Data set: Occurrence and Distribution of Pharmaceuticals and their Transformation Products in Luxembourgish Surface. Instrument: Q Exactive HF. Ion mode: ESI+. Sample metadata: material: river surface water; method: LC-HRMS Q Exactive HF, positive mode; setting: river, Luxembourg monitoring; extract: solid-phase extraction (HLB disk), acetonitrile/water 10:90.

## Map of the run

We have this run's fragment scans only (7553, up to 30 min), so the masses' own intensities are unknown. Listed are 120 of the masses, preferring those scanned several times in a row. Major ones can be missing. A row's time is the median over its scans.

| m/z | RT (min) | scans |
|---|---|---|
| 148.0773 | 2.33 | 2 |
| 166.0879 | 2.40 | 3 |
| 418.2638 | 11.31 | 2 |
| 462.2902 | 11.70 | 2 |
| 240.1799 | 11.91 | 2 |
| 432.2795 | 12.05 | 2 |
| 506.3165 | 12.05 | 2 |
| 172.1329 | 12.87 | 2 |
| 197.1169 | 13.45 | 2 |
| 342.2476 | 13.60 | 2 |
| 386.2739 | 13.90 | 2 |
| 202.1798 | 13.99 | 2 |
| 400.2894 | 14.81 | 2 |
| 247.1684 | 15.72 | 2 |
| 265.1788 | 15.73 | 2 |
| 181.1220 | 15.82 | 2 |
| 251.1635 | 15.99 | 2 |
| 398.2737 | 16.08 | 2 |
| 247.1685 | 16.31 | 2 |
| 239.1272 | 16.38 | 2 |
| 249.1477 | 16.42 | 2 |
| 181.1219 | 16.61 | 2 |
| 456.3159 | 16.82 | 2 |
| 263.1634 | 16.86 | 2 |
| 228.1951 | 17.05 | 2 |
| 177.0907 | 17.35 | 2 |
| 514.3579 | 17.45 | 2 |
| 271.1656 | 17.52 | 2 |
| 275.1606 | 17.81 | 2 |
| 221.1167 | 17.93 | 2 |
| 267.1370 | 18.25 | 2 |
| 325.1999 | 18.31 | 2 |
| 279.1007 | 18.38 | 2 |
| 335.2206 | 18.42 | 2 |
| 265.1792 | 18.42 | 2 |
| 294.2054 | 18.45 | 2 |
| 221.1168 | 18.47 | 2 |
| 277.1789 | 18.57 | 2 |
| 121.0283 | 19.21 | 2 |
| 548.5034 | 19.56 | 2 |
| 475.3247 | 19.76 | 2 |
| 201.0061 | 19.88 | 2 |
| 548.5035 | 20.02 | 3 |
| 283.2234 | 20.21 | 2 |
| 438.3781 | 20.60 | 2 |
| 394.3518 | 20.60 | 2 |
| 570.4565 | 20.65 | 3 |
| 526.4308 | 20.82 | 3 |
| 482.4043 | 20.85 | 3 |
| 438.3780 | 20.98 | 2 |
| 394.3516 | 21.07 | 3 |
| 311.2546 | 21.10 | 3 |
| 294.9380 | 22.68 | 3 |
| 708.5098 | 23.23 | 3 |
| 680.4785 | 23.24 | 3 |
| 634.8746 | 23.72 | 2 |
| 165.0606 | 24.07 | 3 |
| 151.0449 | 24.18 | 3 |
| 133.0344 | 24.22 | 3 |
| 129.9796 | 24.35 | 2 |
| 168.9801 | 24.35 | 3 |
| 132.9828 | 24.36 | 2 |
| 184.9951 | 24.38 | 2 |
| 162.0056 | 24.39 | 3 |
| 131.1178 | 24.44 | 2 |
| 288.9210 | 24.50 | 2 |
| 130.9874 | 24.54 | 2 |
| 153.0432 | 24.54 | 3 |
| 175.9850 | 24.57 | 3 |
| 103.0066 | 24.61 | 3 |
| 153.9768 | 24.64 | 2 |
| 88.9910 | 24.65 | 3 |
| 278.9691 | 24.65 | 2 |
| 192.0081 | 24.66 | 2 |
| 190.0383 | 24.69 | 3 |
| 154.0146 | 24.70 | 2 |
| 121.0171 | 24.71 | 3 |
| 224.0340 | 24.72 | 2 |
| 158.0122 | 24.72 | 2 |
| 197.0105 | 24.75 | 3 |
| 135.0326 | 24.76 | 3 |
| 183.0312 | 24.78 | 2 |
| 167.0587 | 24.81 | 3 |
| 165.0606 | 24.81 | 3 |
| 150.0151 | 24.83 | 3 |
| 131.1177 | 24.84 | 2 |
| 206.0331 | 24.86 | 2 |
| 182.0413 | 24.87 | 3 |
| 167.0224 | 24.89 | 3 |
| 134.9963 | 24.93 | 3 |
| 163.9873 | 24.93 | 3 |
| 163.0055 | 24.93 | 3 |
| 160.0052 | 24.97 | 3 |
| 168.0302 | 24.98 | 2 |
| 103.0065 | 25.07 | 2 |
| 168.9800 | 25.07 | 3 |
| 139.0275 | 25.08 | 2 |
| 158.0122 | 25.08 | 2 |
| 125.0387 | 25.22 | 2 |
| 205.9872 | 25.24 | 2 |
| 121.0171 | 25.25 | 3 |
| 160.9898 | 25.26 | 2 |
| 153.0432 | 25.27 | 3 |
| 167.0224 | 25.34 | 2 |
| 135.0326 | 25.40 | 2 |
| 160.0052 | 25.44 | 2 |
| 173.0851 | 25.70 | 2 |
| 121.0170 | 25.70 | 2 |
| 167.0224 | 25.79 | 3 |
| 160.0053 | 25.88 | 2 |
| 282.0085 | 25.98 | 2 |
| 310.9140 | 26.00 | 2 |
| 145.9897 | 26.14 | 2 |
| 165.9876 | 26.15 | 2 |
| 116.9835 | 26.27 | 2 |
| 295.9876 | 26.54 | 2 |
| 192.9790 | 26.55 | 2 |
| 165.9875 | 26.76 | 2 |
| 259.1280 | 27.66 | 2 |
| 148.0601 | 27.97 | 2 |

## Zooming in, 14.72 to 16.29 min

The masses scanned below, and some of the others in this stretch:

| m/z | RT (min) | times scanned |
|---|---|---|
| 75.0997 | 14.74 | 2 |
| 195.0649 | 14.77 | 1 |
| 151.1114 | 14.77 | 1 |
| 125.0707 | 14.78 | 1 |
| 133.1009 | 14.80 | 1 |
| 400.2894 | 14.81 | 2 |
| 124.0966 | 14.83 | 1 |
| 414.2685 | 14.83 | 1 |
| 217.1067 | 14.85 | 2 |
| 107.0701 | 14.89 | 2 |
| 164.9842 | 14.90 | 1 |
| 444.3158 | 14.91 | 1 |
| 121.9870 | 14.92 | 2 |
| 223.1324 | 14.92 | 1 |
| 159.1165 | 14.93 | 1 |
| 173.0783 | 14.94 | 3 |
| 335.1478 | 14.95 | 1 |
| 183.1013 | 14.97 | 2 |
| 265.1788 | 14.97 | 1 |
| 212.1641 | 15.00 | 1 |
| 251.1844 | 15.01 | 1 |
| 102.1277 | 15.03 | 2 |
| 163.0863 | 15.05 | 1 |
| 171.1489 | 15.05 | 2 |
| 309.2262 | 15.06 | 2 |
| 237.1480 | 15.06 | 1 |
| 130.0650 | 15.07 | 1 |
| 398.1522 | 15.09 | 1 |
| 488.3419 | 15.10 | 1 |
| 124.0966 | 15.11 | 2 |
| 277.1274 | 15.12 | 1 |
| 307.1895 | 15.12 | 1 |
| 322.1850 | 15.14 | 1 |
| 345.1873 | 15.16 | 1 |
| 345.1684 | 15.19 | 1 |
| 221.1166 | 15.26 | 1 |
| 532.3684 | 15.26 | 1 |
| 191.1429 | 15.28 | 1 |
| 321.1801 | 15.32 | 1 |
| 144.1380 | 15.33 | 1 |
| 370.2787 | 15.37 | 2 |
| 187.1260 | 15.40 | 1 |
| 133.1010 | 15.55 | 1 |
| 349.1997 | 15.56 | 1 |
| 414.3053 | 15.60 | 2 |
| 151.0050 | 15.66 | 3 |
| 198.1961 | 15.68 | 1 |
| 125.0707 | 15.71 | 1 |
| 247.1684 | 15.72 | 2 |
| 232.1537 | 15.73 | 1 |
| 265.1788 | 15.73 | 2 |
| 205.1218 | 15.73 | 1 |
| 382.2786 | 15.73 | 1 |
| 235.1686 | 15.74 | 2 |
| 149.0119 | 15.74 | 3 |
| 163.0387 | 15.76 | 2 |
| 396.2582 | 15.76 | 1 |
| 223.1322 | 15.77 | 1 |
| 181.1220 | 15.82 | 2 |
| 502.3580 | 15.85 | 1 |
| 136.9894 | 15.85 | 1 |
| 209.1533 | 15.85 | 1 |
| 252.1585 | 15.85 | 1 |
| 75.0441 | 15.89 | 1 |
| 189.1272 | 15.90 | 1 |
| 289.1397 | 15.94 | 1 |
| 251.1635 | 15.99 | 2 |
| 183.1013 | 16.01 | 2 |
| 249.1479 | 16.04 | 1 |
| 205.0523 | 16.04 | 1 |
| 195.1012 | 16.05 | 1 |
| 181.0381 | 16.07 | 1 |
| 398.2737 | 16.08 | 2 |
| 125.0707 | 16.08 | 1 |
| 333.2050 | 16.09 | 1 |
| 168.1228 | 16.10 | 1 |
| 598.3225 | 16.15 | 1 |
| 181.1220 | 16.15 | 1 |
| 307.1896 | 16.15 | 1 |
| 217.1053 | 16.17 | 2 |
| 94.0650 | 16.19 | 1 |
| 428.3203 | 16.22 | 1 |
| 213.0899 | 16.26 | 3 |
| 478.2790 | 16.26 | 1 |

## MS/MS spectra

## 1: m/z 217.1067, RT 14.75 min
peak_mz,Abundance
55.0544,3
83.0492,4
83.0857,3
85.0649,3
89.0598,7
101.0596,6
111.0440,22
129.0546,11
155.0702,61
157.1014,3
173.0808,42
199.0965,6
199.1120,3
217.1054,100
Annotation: Tentatively Lactone G (AA-DEG), O=C1CCCCC(=O)OCCOCCO1 or a related isomer (C10H16O5, [M+H]+). Confidence 0.60.
Peak formulas, by exact mass:
  55.0544 C4H7+ (C6H10O5 lost)
  83.0492 C5H7O+ (C5H10O4 lost)
  83.0857 C6H11+ (C4H6O5 lost)
  85.0649 C5H9O+ (C5H8O4 lost)
  89.0598 C4H9O2+ (C6H8O3 lost)
  101.0596 C5H9O2+ (C5H8O3 lost)
  111.0440 C6H7O2+ (C4H10O3 lost)
  129.0546 C6H9O3+ (C4H8O2 lost)
  155.0702 C8H11O3+ (C2H6O2 lost)
  173.0808 C8H13O4+ (C2H4O lost)
  199.0965 C10H15O4+ (H2O lost)
  217.1054 C10H17O5+ precursor
Chance of each structure for C10H16O5 [M+H]+:
  Lactone G (AA-DEG), O=C1CCCCC(=O)OCCOCCO1: 46%
  something else: 54%

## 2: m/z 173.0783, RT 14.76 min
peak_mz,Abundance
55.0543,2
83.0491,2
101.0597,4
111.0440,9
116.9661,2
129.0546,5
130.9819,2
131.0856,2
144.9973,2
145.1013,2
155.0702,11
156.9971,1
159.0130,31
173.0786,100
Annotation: Ion formula probably C6H14NaO4+. The call may need more than this one scan.

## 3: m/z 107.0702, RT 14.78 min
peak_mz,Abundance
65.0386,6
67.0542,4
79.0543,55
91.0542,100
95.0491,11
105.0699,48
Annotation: Ion formula probably C4H11O3+. The call may need more than this one scan.

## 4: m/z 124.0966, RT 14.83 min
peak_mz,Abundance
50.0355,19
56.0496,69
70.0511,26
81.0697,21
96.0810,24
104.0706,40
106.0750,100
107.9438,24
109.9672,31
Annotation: Ion formula probably C4H14NO3+. A better scan would help confirm this.

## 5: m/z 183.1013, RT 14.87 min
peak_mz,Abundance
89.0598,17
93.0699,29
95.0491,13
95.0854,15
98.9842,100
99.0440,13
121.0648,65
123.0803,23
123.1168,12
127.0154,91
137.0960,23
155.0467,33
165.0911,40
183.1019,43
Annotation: Ion C10H15O3+, likely [M+H]+ of C10H14O3; structure open. Confidence 0.81.
Peak formulas, by exact mass:
  89.0598 C4H9O2+ (C6H6O lost)
  93.0699 C7H9+ (C3H6O3 lost)
  95.0491 C6H7O+ (C4H8O2 lost)
  95.0854 C7H11+ (C3H4O3 lost)
  99.0440 C5H7O2+ (C5H8O lost)
  121.0648 C8H9O+ (C2H6O2 lost)
  123.0803 C8H11O+ (C2H4O2 lost)
  137.0960 C9H13O+ (CH2O2 lost)
  165.0911 C10H13O2+ (H2O lost)
  183.1019 C10H15O3+ precursor

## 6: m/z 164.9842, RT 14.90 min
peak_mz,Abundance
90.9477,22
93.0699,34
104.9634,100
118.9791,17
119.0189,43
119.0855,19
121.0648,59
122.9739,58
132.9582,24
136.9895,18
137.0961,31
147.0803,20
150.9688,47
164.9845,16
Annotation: Reads as iron adduct ion (FeC3H9O4+). Confidence 0.97.

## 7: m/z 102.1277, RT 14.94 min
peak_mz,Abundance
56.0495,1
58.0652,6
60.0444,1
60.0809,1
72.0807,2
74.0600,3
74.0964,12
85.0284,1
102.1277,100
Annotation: Likely Triethylamine, CCN(CC)CC (C6H15N, [M+H]+). Confidence 0.76. Class: Organonitrogen compounds.
Peak formulas, by exact mass:
  58.0652 C3H8N+ (C3H8 lost)
  60.0809 C3H10N+ (C3H6 lost)
  72.0807 C4H10N+ (C2H6 lost)
  74.0964 C4H12N+ (C2H4 lost)
  102.1277 C6H16N+ precursor
Chance of each structure for C6H15N [M+H]+:
  Triethylamine, CCN(CC)CC: 76%
  something else: 24%

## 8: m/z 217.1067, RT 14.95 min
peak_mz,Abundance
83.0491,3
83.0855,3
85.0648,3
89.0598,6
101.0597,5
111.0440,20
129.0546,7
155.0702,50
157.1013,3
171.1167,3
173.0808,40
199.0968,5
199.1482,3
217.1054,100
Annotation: Tentatively Lactone G (AA-DEG), O=C1CCCCC(=O)OCCOCCO1 or a related isomer (C10H16O5, [M+H]+). Confidence 0.60.
Peak formulas, by exact mass:
  83.0491 C5H7O+ (C5H10O4 lost)
  83.0855 C6H11+ (C4H6O5 lost)
  85.0648 C5H9O+ (C5H8O4 lost)
  89.0598 C4H9O2+ (C6H8O3 lost)
  101.0597 C5H9O2+ (C5H8O3 lost)
  111.0440 C6H7O2+ (C4H10O3 lost)
  129.0546 C6H9O3+ (C4H8O2 lost)
  155.0702 C8H11O3+ (C2H6O2 lost)
  173.0808 C8H13O4+ (C2H4O lost)
  199.0968 C10H15O4+ (H2O lost)
  217.1054 C10H17O5+ precursor
Chance of each structure for C10H16O5 [M+H]+:
  Lactone G (AA-DEG), O=C1CCCCC(=O)OCCOCCO1: 46%
  something else: 54%

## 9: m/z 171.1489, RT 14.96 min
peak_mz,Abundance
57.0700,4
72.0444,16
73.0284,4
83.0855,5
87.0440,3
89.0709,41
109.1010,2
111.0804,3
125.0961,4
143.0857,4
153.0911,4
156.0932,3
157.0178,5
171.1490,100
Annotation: [M+H]+ of C9H18N2O; best candidate, uncertain: 3-Cyclohexyl-1,1-dimethylurea, CN(C)C(=O)NC1CCCCC1. Confidence 0.62.
Peak formulas, by exact mass:
  57.0700 C4H9+ (C5H10N2O lost)
  72.0444 C3H6NO+ (C6H13N lost)
  83.0855 C6H11+ (C3H8N2O lost)
  89.0709 C3H9N2O+ (C6H10 lost)
  109.1010 C8H13+ (CH6N2O lost)
  111.0804 C7H11O+ (C2H8N2 lost)
  125.0961 C8H13O+ (CH6N2 lost)
  171.1490 C9H19N2O+ precursor
Chance of each structure for C9H18N2O [M+H]+:
  3-Cyclohexyl-1,1-dimethylurea, CN(C)C(=O)NC1CCCCC1: 62%
  something else: 38%

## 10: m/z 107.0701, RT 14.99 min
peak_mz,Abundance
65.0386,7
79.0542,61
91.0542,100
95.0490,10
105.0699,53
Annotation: Ion formula C4H11O3+; adduct and structure open. A better scan would help confirm this.

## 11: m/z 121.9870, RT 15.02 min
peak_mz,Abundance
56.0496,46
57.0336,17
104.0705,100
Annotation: Unknown.

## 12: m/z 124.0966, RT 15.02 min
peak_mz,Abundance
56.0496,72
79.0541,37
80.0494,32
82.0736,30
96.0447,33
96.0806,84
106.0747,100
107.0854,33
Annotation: Ion formula probably C4H14NO3+. A better scan would help confirm this.

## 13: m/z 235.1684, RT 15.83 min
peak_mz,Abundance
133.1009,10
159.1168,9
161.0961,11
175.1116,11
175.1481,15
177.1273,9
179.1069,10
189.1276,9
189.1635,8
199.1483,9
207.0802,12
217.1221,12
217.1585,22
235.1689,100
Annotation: Neutral losses: H2O to 217.1585, 2 H2O to 199.1483, C4H8 to 179.1069, C2H4O2 to 175.1481. By mass alone: 159.1168 C12H15+, 133.1009 C10H13+.

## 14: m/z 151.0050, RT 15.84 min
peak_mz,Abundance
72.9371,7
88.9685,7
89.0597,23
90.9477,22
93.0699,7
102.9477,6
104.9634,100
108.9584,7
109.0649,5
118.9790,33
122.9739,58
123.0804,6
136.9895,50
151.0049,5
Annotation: Reads as inorganic or metal-containing ion. Confidence 0.80.

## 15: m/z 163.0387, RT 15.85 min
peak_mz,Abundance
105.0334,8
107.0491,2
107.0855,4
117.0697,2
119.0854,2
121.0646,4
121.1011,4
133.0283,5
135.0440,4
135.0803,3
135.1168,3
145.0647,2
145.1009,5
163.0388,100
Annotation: Ion formula C9H7O3+; adduct and structure open.

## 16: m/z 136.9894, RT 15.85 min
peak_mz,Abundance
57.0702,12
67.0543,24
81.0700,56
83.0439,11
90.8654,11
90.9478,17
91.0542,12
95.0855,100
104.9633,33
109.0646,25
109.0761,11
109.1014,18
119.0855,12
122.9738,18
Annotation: Reads as iron adduct ion (FeC2H9O3+). A better scan would help confirm this. Confidence 0.95.

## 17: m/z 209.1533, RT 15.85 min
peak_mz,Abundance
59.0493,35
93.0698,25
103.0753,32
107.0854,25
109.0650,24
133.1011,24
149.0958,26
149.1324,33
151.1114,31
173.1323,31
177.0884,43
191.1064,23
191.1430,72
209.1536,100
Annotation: Ion C13H21O2+, likely [M+H]+ of C13H20O2; structure open. Confidence 0.72.
Peak formulas, by exact mass:
  59.0493 C3H7O+ (C10H14O lost)
  93.0698 C7H9+ (C6H12O2 lost)
  103.0753 C5H11O2+ (C8H10 lost)
  107.0854 C8H11+ (C5H10O2 lost)
  109.0650 C7H9O+ (C6H12O lost)
  133.1011 C10H13+ (C3H8O2 lost)
  149.0958 C10H13O+ (C3H8O lost)
  149.1324 C11H17+ (C2H4O2 lost)
  151.1114 C10H15O+ (C3H6O lost)
  173.1323 C13H17+ (2 H2O lost)
  191.1430 C13H19O+ (H2O lost)
  209.1536 C13H21O2+ precursor
Chance of each structure for C13H20O2 [M+H]+:
  CC(=O)C=CC12OC1(C)CCCC2(C)C: 6%
  hydroxy-beta-ionone, CC(=O)C=CC1=C(C)CC(O)CC1(C)C: 4%
  something else: 90%

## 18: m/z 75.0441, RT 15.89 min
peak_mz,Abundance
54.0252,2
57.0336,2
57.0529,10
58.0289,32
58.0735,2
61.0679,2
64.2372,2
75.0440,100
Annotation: Ion C3H7O2+, likely [M+H]+ of C3H6O2; structure open.

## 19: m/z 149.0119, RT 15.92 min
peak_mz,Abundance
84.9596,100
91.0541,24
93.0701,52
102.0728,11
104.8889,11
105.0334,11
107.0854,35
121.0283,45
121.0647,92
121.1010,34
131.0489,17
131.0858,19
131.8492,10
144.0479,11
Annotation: No annotation.

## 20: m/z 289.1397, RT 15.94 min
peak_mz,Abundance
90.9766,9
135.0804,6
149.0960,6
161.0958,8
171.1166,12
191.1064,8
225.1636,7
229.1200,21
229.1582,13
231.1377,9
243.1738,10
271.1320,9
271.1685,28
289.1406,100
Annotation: Ion formula probably C15H22NaO4+. A better scan would help confirm this. Confidence 0.75.
Peak formulas, by exact mass:
  135.0804 C9H11O+ (C6H11NaO3 lost)
  149.0960 C10H13O+ (C5H9NaO3 lost)
  161.0958 C11H13O+ (C4H9NaO3 lost)
  171.1166 C13H15+
  191.1064 C12H15O2+ (C3H7NaO2 lost)
  229.1200 C13H18NaO2+ (C2H4O2 lost)
  231.1377 C15H19O2+
  271.1320 C15H20NaO3+ (H2O lost)
  289.1406 C15H22NaO4+ precursor

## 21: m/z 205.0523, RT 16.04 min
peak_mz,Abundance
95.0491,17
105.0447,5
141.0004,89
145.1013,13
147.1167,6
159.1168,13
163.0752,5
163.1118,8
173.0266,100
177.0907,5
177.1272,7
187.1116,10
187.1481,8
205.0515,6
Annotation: Candidate ion formulas, none certain: C8H13O4S+, score 0.11. Neutral losses: CH4O to 173.0266. By mass alone: 105.0447 C6H5N2+.

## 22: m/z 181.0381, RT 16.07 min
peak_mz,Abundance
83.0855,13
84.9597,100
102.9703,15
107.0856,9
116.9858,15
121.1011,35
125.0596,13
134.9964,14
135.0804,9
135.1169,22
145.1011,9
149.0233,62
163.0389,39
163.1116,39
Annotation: Reads as calcium adduct ion (CaC4H13O5+). Confidence 0.87.

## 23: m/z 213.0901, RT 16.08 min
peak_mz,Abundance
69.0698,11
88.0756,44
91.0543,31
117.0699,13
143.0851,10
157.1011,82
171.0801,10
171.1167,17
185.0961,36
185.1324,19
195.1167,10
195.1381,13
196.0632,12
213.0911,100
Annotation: Ion C14H13O2+, likely [M+H]+ of C14H12O2; structure open. Confidence 0.74.
Peak formulas, by exact mass:
  91.0543 C7H7+ (C7H6O2 lost)
  117.0699 C9H9+ (C5H4O2 lost)
  143.0851 C11H11+ (C3H2O2 lost)
  157.1011 C12H13+ (C2O2 lost)
  171.0801 C12H11O+ (C2H2O lost)
  185.0961 C13H13O+ (CO lost)
  213.0911 C14H13O2+ precursor

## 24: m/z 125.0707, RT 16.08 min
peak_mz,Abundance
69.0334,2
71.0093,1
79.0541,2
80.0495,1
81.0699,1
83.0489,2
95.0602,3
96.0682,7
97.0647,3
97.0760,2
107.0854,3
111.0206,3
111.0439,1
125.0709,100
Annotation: Ion C6H9N2O+, likely [M+H]+ of C6H8N2O; structure open. Confidence 0.84.
Peak formulas, by exact mass:
  69.0334 C4H5O+ (C2H4N2 lost)
  80.0495 C5H6N+ (CH3NO lost)
  83.0489 C5H7O+ (CH2N2 lost)
  95.0602 C5H7N2+ (CH2O lost)
  97.0760 C5H9N2+ (CO lost)
  125.0709 C6H9N2O+ precursor
Chance of each structure for C6H8N2O [M+H]+:
  Cn1cnc(CC=O)c1: 23%
  2-(3-methylimidazol-4-yl)acetaldehyde, Cn1cncc1CC=O: 7%
  something else: 70%

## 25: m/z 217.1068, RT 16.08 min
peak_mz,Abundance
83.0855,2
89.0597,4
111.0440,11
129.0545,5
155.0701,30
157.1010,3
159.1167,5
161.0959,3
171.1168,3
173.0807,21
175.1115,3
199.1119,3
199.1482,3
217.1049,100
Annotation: Candidate ion formulas, none certain: C10H17O5+, score 0.80. If right, neutral C10H16O5, [M+H]+. Under C10H17O5+: peaks explained: 173.0807 C8H13O4+, 155.0701 C8H11O3+, 129.0545 C6H9O3+, 111.0440 C6H7O2+, 89.0597 C4H9O2+, 83.0855 C6H11+.

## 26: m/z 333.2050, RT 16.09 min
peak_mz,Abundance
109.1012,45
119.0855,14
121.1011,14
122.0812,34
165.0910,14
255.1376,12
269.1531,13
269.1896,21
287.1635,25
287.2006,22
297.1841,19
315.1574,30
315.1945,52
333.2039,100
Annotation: Ion C20H29O4+, likely [M+H]+ of C20H28O4; structure open. Confidence 0.84.
Peak formulas, by exact mass:
  109.1012 C8H13+
  119.0855 C9H11+
  121.1011 C9H13+
  165.0910 C10H13O2+ (C10H16O2 lost)
  255.1376 C17H19O2+
  269.1531 C18H21O2+
  269.1896 C19H25O+ (CH2O2 + H2O lost)
  287.1635 C18H23O3+ (C2H6O lost)
  287.2006 C19H27O2+ (CH2O2 lost)
  297.1841 C20H25O2+ (2 H2O lost)
  315.1945 C20H27O3+ (H2O lost)
  333.2039 C20H29O4+ precursor
Chance of each structure for C20H28O4 [M+H]+:
  CC(C)(O)c1ccc2c(c1)C(O)CC1C(C)(C(=O)O)CCCC21C: 29%
  something else: 71%

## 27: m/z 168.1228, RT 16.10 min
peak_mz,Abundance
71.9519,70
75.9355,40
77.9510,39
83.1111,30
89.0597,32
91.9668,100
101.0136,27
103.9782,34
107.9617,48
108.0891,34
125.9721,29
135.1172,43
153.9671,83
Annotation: Ion formula probably C6H18NO4+. Another ion of the same compound would help confirm this.

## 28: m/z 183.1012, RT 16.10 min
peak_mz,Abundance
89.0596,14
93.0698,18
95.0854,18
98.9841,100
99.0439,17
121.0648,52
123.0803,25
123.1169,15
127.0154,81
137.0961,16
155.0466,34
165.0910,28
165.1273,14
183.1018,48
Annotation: Ion C10H15O3+, likely [M+H]+ of C10H14O3; structure open. Confidence 0.81.
Peak formulas, by exact mass:
  89.0596 C4H9O2+ (C6H6O lost)
  93.0698 C7H9+ (C3H6O3 lost)
  95.0854 C7H11+ (C3H4O3 lost)
  99.0439 C5H7O2+ (C5H8O lost)
  121.0648 C8H9O+ (C2H6O2 lost)
  123.0803 C8H11O+ (C2H4O2 lost)
  137.0961 C9H13O+ (CH2O2 lost)
  165.0910 C10H13O2+ (H2O lost)
  183.1018 C10H15O3+ precursor

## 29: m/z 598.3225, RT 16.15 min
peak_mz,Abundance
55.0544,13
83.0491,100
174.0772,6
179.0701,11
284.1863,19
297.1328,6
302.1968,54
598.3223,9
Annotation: Candidate ion formulas, none certain: C30H48NO11+, score 0.25. By mass alone: 55.0544 C4H7+.

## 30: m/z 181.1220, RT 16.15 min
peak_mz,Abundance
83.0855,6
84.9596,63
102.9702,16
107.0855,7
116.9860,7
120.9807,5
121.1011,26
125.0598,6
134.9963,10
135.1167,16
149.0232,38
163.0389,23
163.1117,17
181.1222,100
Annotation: Ion C11H17O2+, likely [M+H]+ of C11H16O2; structure open.

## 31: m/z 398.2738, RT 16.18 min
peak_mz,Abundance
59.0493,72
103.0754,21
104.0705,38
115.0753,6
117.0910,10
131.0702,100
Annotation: Ion formula C18H40NO8+; adduct and structure open. A better scan would help confirm this. Confidence 0.94.
Peak formulas, by exact mass:
  59.0493 C3H7O+
  103.0754 C5H11O2+
  115.0753 C6H11O2+
  117.0910 C6H13O2+
  131.0702 C6H11O3+

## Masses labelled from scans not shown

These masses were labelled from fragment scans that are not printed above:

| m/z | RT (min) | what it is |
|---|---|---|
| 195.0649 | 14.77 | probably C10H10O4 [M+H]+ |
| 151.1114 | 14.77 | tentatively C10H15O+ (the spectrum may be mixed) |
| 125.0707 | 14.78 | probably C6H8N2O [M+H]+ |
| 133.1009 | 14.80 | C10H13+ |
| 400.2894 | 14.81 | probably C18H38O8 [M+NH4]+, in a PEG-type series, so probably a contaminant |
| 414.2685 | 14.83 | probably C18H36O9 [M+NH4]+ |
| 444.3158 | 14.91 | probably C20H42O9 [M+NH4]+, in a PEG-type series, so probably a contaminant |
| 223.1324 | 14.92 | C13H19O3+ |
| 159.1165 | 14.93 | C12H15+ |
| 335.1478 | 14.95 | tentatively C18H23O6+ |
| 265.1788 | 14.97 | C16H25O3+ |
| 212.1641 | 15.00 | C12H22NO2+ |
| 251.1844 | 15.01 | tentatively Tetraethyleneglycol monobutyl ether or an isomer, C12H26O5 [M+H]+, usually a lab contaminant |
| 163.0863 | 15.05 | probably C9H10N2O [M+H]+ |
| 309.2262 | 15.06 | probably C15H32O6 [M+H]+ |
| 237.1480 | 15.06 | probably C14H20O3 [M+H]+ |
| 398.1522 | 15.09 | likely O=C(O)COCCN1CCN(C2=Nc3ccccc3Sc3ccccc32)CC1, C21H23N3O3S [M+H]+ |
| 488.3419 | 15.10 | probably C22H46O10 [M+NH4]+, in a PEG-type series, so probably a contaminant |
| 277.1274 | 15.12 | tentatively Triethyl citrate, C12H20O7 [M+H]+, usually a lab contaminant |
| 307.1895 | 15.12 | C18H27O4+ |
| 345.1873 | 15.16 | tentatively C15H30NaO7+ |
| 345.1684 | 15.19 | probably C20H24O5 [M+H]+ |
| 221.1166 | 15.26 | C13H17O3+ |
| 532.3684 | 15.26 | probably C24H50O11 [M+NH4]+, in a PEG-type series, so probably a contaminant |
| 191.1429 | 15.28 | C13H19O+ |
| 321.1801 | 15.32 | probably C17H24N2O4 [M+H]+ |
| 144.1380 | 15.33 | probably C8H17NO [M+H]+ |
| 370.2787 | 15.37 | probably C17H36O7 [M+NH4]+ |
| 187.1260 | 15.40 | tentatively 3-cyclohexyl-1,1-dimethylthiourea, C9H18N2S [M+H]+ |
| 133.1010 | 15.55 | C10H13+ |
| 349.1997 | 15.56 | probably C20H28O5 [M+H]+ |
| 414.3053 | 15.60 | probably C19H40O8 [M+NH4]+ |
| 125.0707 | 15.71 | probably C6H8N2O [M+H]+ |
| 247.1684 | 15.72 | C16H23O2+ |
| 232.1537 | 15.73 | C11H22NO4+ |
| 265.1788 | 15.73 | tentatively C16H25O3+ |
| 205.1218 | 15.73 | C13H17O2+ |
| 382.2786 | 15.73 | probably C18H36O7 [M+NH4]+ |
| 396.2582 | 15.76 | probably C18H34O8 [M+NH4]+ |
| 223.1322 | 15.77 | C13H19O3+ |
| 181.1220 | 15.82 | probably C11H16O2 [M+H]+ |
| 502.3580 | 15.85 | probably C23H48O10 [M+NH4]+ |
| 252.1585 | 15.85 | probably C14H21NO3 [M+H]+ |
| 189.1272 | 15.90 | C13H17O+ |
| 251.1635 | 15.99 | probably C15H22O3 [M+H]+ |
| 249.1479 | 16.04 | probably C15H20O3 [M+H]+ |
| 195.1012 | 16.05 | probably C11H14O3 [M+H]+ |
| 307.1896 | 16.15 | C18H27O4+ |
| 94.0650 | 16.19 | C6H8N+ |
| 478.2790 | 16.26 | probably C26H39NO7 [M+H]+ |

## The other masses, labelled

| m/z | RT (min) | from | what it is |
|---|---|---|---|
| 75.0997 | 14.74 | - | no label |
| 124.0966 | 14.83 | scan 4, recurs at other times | tentatively C4H14NO3+ (perhaps background, or a peak's tail) |
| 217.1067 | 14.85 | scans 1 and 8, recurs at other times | tentatively Lactone G (AA-DEG) or an isomer, C10H16O5 [M+H]+, usually a lab contaminant (perhaps background, or a peak's tail) |
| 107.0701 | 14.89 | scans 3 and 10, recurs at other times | tentatively C4H11O3+ (perhaps background, or a peak's tail) |
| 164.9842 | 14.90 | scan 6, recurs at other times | probably an iron adduct ion (perhaps background, or a peak's tail) |
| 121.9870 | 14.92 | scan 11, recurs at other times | no label (perhaps background, or a peak's tail) |
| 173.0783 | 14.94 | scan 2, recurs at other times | tentatively C6H14NaO4+ (perhaps background, or a peak's tail) |
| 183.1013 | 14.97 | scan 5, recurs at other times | probably C10H14O3 [M+H]+ (perhaps background, or a peak's tail) |
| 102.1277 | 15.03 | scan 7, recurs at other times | likely Triethylamine, C6H15N [M+H]+, usually a lab contaminant (perhaps background, or a peak's tail) |
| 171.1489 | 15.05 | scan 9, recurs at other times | tentatively 3-Cyclohexyl-1,1-dimethylurea, C9H18N2O [M+H]+ (perhaps background, or a peak's tail) |
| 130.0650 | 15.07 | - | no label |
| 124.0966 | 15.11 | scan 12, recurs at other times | tentatively C4H14NO3+ (perhaps background, or a peak's tail) |
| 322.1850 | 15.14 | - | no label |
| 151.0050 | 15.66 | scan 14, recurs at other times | probably an inorganic or metal-containing ion (perhaps background, or a peak's tail) |
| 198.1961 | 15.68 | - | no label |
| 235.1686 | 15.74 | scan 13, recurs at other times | no label (perhaps background, or a peak's tail) |
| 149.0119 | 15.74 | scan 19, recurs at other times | no label (perhaps background, or a peak's tail) |
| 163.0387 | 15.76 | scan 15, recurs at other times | probably C9H7O3+ (perhaps background, or a peak's tail) |
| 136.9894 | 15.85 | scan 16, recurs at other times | probably an iron adduct ion (perhaps background, or a peak's tail) |
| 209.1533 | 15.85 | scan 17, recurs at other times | probably C13H20O2 [M+H]+ (perhaps background, or a peak's tail) |
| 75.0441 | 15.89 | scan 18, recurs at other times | probably C3H6O2 [M+H]+ (perhaps background, or a peak's tail) |
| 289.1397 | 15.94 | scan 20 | tentatively C15H22NaO4+ |
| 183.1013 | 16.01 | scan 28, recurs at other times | probably C10H14O3 [M+H]+ (perhaps background, or a peak's tail) |
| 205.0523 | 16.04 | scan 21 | no label |
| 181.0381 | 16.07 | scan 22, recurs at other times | probably a calcium adduct ion (perhaps background, or a peak's tail) |
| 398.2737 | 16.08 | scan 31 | probably C18H40NO8+ |
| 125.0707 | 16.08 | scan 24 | probably C6H8N2O [M+H]+ |
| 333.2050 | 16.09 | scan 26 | probably C20H28O4 [M+H]+ |
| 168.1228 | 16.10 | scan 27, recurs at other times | tentatively C6H18NO4+ (perhaps background, or a peak's tail) |
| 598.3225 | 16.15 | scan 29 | no label |
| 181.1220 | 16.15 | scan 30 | probably C11H16O2 [M+H]+ |
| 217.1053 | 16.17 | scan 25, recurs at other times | no label (perhaps background, or a peak's tail) |
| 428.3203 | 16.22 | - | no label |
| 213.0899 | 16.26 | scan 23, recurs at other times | probably C14H12O2 [M+H]+ (perhaps background, or a peak's tail) |